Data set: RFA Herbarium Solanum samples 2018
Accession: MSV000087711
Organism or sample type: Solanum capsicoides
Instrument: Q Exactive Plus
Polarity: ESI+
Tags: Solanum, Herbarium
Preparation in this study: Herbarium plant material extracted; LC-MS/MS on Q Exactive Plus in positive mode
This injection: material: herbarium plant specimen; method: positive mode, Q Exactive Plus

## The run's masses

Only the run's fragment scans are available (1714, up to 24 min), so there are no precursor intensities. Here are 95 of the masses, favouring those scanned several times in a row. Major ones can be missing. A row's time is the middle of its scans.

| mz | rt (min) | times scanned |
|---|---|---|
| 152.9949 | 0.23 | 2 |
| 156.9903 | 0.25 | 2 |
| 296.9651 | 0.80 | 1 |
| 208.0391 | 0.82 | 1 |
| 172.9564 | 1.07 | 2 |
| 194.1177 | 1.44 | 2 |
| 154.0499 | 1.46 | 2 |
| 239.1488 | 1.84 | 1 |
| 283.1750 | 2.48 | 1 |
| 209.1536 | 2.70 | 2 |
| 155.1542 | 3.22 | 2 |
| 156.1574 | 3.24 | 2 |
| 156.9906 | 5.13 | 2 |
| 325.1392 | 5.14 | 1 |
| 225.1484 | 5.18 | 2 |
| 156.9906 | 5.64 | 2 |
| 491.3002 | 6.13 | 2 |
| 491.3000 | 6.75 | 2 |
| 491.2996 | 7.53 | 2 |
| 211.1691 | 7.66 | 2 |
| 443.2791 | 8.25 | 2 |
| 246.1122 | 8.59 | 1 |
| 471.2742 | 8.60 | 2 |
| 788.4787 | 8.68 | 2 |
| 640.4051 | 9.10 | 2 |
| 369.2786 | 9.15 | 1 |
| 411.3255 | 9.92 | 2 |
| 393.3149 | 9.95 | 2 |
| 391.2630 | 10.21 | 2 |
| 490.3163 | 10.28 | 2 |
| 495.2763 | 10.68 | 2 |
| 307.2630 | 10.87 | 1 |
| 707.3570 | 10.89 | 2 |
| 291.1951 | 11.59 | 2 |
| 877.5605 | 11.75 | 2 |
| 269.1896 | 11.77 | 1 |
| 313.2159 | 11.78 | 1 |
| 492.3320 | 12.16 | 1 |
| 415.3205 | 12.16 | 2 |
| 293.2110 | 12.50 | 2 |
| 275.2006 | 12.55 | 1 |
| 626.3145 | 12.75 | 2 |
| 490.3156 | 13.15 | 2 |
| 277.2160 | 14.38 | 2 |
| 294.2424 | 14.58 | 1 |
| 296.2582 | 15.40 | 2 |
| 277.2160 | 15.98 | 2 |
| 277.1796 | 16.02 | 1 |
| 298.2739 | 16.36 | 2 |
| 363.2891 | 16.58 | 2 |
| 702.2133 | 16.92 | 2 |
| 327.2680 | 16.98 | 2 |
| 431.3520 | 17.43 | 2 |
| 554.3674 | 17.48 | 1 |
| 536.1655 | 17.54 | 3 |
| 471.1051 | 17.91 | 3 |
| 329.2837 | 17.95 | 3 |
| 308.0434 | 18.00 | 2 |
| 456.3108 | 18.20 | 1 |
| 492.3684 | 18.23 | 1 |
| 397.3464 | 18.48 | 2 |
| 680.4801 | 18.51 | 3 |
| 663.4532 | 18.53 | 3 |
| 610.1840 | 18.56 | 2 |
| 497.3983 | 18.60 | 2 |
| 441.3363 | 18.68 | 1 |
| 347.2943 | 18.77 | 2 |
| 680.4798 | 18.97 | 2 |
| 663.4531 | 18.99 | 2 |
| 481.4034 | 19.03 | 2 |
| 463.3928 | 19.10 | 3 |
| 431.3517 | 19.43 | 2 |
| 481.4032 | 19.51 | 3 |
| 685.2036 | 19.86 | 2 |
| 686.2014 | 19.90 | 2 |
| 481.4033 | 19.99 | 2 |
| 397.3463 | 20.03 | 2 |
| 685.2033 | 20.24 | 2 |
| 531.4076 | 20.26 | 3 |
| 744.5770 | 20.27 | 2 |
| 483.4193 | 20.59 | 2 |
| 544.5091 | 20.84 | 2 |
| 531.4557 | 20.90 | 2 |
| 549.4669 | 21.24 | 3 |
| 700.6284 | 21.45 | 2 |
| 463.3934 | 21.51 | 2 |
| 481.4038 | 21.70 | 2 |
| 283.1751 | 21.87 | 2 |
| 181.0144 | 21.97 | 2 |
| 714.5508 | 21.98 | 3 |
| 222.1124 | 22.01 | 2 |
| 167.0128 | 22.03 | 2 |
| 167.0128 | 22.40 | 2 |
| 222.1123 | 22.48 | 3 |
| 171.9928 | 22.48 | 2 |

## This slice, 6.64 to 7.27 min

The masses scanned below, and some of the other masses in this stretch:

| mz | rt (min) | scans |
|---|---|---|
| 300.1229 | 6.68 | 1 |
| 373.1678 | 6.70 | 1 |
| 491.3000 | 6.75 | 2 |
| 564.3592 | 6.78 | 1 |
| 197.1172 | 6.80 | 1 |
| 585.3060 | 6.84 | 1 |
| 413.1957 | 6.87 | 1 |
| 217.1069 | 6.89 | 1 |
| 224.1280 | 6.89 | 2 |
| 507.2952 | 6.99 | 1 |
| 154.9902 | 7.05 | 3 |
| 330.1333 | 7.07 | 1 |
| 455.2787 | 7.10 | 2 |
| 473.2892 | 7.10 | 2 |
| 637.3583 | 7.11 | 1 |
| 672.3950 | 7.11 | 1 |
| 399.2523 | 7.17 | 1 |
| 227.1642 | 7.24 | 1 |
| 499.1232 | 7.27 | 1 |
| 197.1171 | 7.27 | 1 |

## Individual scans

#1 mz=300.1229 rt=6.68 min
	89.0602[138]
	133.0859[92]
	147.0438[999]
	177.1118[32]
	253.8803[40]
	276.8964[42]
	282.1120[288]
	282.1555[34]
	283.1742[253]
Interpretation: [M+H]+ of C17H17NO4; probably N-trans-p-coumaroyloctopamine, O=C(C=Cc1ccc(O)cc1)NCC(O)c1ccc(O)cc1 or a near isomer.
Peaks: m/z 282.1120 C17H16NO3+; m/z 147.0438 C9H7O2+
Possible structures for C17H17NO4 [M+H]+ (probability): N-trans-p-coumaroyloctopamine, O=C(C=Cc1ccc(O)cc1)NCC(O)c1ccc(O)cc1, p=0.26; not listed, p=0.74

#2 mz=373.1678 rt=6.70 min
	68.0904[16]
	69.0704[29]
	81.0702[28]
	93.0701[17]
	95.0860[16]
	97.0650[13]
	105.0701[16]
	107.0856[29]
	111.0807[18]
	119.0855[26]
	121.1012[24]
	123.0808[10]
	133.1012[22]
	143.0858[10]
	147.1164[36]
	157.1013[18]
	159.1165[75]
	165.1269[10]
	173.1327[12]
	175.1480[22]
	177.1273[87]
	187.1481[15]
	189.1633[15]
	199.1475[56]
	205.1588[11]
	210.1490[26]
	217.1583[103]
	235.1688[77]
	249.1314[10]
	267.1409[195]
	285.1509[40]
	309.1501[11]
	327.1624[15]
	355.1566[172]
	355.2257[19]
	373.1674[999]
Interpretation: Tentative formulas, best first: C18H29O6S+, score 0.27. Losses from the precursor: H2O to 355.1566. By mass alone: 173.1327 C13H17+, 159.1165 C12H15+, 157.1013 C12H13+, 147.1164 C11H15+, 143.0858 C11H11+, 133.1012 C10H13+, 123.0808 C8H11O+, 119.0855 C9H11+, 111.0807 C7H11O+, 107.0856 C8H11+, 105.0701 C8H9+, 97.0650 C6H9O+, 95.0860 C7H11+, 93.0701 C7H9+, 81.0702 C6H9+, 69.0704 C5H9+.

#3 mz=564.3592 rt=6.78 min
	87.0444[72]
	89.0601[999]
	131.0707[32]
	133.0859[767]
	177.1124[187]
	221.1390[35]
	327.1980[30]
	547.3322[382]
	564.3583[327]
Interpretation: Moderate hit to dodecaethylene glycol, OCCOCCOCCOCCOCCOCCOCCOCCOCCOCCOCCOCCO; C24H50O13 as [M+NH4]+. The formula is firmer than the structure.
Peaks: m/z 564.3583 C24H54NO13+ precursor; m/z 547.3322 C24H51O13+; m/z 221.1390 C10H21O5+; m/z 177.1124 C8H17O4+; m/z 133.0859 C6H13O3+; m/z 131.0707 C6H11O3+; m/z 89.0601 C4H9O2+; m/z 87.0444 C4H7O2+

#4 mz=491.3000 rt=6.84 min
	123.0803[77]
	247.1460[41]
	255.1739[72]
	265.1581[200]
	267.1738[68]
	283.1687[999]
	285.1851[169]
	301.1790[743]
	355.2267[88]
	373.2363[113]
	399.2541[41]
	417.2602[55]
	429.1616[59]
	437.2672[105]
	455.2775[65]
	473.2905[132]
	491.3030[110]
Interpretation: Composition C28H43O7+; not identified further.
Peaks: m/z 491.3030 C28H43O7+ precursor; m/z 473.2905 C28H41O6+; m/z 437.2672 C28H37O4+; m/z 399.2541 C25H35O4+; m/z 373.2363 C23H33O4+; m/z 355.2267 C23H31O3+; m/z 301.1790 C19H25O3+; m/z 285.1851 C19H25O2+; m/z 283.1687 C19H23O2+; m/z 267.1738 C19H23O+; m/z 265.1581 C19H21O+; m/z 255.1739 C18H23O+; m/z 123.0803 C8H11O+

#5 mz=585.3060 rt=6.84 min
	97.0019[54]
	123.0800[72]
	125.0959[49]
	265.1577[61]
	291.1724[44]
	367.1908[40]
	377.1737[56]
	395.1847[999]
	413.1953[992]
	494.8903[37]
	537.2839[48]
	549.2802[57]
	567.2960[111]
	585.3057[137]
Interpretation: Tentative composition C33H45O9+.
Peaks: m/z 585.3057 C33H45O9+ precursor; m/z 567.2960 C33H43O8+; m/z 537.2839 C32H41O7+; m/z 413.1953 C24H29O6+; m/z 395.1847 C24H27O5+; m/z 377.1737 C24H25O4+; m/z 367.1908 C23H27O4+; m/z 265.1577 C19H21O+; m/z 125.0959 C8H13O+; m/z 123.0800 C8H11O+

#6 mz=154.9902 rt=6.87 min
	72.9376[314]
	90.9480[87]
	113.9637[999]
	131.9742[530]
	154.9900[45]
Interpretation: Likely inorganic or metal-containing ion.

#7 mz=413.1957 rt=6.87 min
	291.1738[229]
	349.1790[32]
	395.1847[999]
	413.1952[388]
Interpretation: Tentative composition C24H29O6+.
Peaks: m/z 413.1952 C24H29O6+ precursor; m/z 395.1847 C24H27O5+; m/z 291.1738 C21H23O+

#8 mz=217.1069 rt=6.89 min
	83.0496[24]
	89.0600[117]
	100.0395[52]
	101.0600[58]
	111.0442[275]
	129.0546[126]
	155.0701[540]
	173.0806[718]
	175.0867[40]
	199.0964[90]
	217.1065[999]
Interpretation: Tentatively Lactone G (AA-DEG), O=C1CCCCC(=O)OCCOCCO1 (C10H16O5, [M+H]+).
Peaks: m/z 217.1065 C10H17O5+ precursor; m/z 199.0964 C10H15O4+; m/z 173.0806 C8H13O4+; m/z 155.0701 C8H11O3+; m/z 129.0546 C6H9O3+; m/z 111.0442 C6H7O2+; m/z 101.0600 C5H9O2+; m/z 89.0600 C4H9O2+
Possible structures for C10H16O5 [M+H]+ (probability): Lactone G (AA-DEG), O=C1CCCCC(=O)OCCOCCO1, p=0.62; not listed, p=0.38

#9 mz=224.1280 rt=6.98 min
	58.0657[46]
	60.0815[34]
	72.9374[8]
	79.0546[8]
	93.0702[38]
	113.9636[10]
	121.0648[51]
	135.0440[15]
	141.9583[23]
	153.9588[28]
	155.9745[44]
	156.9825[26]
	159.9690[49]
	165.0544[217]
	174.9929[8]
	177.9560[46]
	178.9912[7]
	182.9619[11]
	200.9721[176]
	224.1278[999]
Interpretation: Tentative composition C12H18NO3+.

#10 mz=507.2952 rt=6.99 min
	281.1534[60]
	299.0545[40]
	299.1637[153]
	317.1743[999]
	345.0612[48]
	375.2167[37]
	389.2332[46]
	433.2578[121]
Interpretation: Tentative composition C28H43O8+.
Peaks: m/z 433.2578 C25H37O6+; m/z 389.2332 C23H33O5+; m/z 317.1743 C19H25O4+; m/z 299.1637 C19H23O3+

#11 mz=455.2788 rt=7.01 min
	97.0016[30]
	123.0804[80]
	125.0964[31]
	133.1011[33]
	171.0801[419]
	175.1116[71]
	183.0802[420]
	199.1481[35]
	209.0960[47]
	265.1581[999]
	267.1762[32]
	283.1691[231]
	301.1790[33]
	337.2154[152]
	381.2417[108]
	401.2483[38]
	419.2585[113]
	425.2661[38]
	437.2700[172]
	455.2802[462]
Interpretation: Composition C28H39O5+; not identified further. Likely class: Steroids and steroid derivatives.
Peaks: m/z 455.2802 C28H39O5+ precursor; m/z 437.2700 C28H37O4+; m/z 419.2585 C28H35O3+; m/z 381.2417 C25H33O3+; m/z 337.2154 C23H29O2+; m/z 283.1691 C19H23O2+; m/z 265.1581 C19H21O+; m/z 209.0960 C15H13O+; m/z 183.0802 C13H11O+; m/z 175.1116 C12H15O+; m/z 171.0801 C12H11O+; m/z 123.0804 C8H11O+

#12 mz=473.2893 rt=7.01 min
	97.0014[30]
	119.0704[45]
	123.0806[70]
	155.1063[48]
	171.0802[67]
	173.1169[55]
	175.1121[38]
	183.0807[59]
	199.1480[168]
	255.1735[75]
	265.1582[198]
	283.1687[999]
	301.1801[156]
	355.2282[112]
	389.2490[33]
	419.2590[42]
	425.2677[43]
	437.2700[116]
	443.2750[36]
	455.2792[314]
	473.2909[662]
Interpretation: Composition C28H41O6+; not identified further.
Peaks: m/z 473.2909 C28H41O6+ precursor; m/z 455.2792 C28H39O5+; m/z 437.2700 C28H37O4+; m/z 425.2677 C27H37O4+; m/z 419.2590 C28H35O3+; m/z 301.1801 C19H25O3+; m/z 283.1687 C19H23O2+; m/z 265.1582 C19H21O+; m/z 255.1735 C18H23O+; m/z 199.1480 C15H19+; m/z 183.0807 C13H11O+; m/z 173.1169 C9H17O3+; m/z 171.0802 C12H11O+; m/z 155.1063 C9H15O2+; m/z 123.0806 C8H11O+; m/z 119.0704 C5H11O3+

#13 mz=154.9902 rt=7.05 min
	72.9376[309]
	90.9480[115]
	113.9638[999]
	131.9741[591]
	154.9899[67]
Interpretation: Likely inorganic or metal-containing ion.

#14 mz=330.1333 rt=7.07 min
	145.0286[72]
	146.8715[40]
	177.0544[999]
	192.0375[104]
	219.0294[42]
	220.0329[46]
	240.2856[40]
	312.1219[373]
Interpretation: Composition C18H20NO5+; not identified further.
Peaks: m/z 219.0294 C11H7O5+; m/z 177.0544 C10H9O3+; m/z 145.0286 C9H5O2+

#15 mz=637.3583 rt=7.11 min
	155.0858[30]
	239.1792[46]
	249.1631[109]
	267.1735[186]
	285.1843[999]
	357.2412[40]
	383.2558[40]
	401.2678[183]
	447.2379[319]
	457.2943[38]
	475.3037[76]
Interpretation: Ion C34H53O11+, likely [M+H]+ of C34H52O11; structure open.
Peaks: m/z 447.2379 C25H35O7+; m/z 401.2678 C25H37O4+; m/z 285.1843 C19H25O2+; m/z 267.1735 C19H23O+; m/z 249.1631 C19H21+; m/z 239.1792 C18H23+

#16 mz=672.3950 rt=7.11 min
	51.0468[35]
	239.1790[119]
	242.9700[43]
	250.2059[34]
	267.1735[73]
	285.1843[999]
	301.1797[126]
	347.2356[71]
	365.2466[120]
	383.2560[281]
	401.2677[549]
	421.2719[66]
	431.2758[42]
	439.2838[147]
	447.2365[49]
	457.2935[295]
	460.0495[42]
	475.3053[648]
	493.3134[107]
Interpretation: Tentative composition C34H58NO12+.
Peaks: m/z 475.3053 C28H43O6+; m/z 401.2677 C25H37O4+; m/z 365.2466 C25H33O2+; m/z 301.1797 C19H25O3+; m/z 285.1843 C19H25O2+; m/z 267.1735 C19H23O+; m/z 239.1790 C18H23+

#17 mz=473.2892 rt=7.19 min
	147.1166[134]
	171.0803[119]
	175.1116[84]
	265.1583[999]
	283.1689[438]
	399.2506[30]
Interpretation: Composition C28H41O6+; not identified further. Likely class: Steroids and steroid derivatives.
Peaks: m/z 283.1689 C19H23O2+; m/z 265.1583 C19H21O+; m/z 175.1116 C12H15O+; m/z 171.0803 C12H11O+; m/z 147.1166 C11H15+

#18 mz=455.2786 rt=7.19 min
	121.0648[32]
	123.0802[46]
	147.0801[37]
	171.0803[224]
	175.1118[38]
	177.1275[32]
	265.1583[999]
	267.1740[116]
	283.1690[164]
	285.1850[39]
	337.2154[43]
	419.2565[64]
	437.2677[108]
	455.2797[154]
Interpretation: Composition C28H39O5+; not identified further.
Peaks: m/z 455.2797 C28H39O5+ precursor; m/z 437.2677 C28H37O4+; m/z 337.2154 C23H29O2+; m/z 283.1690 C19H23O2+; m/z 267.1740 C19H23O+; m/z 265.1583 C19H21O+; m/z 171.0803 C12H11O+; m/z 123.0802 C8H11O+

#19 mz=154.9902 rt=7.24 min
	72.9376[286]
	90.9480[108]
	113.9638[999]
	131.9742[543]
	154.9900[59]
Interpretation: Likely inorganic or metal-containing ion.

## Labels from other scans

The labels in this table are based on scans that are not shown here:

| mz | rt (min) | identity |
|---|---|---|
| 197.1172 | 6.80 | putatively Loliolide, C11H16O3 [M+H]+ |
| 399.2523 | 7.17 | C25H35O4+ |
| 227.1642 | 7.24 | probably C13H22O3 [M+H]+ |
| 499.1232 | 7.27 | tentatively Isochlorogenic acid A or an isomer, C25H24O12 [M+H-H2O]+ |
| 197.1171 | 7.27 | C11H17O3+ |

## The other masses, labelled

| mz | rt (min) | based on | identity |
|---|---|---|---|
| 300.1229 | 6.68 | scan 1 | likely N-trans-p-coumaroyloctopamine or an isomer, C17H17NO4 [M+H]+ |
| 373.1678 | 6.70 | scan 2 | unlabelled |
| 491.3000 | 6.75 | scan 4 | C28H43O7+ |
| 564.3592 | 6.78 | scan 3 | tentatively dodecaethylene glycol or an isomer, C24H50O13 [M+NH4]+, usually a lab contaminant |
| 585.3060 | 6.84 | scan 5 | tentatively C33H45O9+ |
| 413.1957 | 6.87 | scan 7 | tentatively C24H29O6+ |
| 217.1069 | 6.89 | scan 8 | tentatively Lactone G (AA-DEG), C10H16O5 [M+H]+, usually a lab contaminant |
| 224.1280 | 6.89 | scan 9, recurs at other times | tentatively C12H18NO3+ (perhaps background, or a peak's tail) |
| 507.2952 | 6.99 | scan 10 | tentatively C28H43O8+ |
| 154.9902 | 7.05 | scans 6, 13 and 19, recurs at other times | probably an inorganic or metal-containing ion (perhaps background, or a peak's tail) |
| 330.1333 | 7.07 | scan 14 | C18H20NO5+ |
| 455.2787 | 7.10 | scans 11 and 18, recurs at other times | C28H39O5+ (perhaps background, or a peak's tail) |
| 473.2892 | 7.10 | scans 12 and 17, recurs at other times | C28H41O6+ (perhaps background, or a peak's tail) |
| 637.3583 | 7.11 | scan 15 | probably C34H52O11 [M+H]+ |
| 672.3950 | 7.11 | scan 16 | tentatively C34H58NO12+ |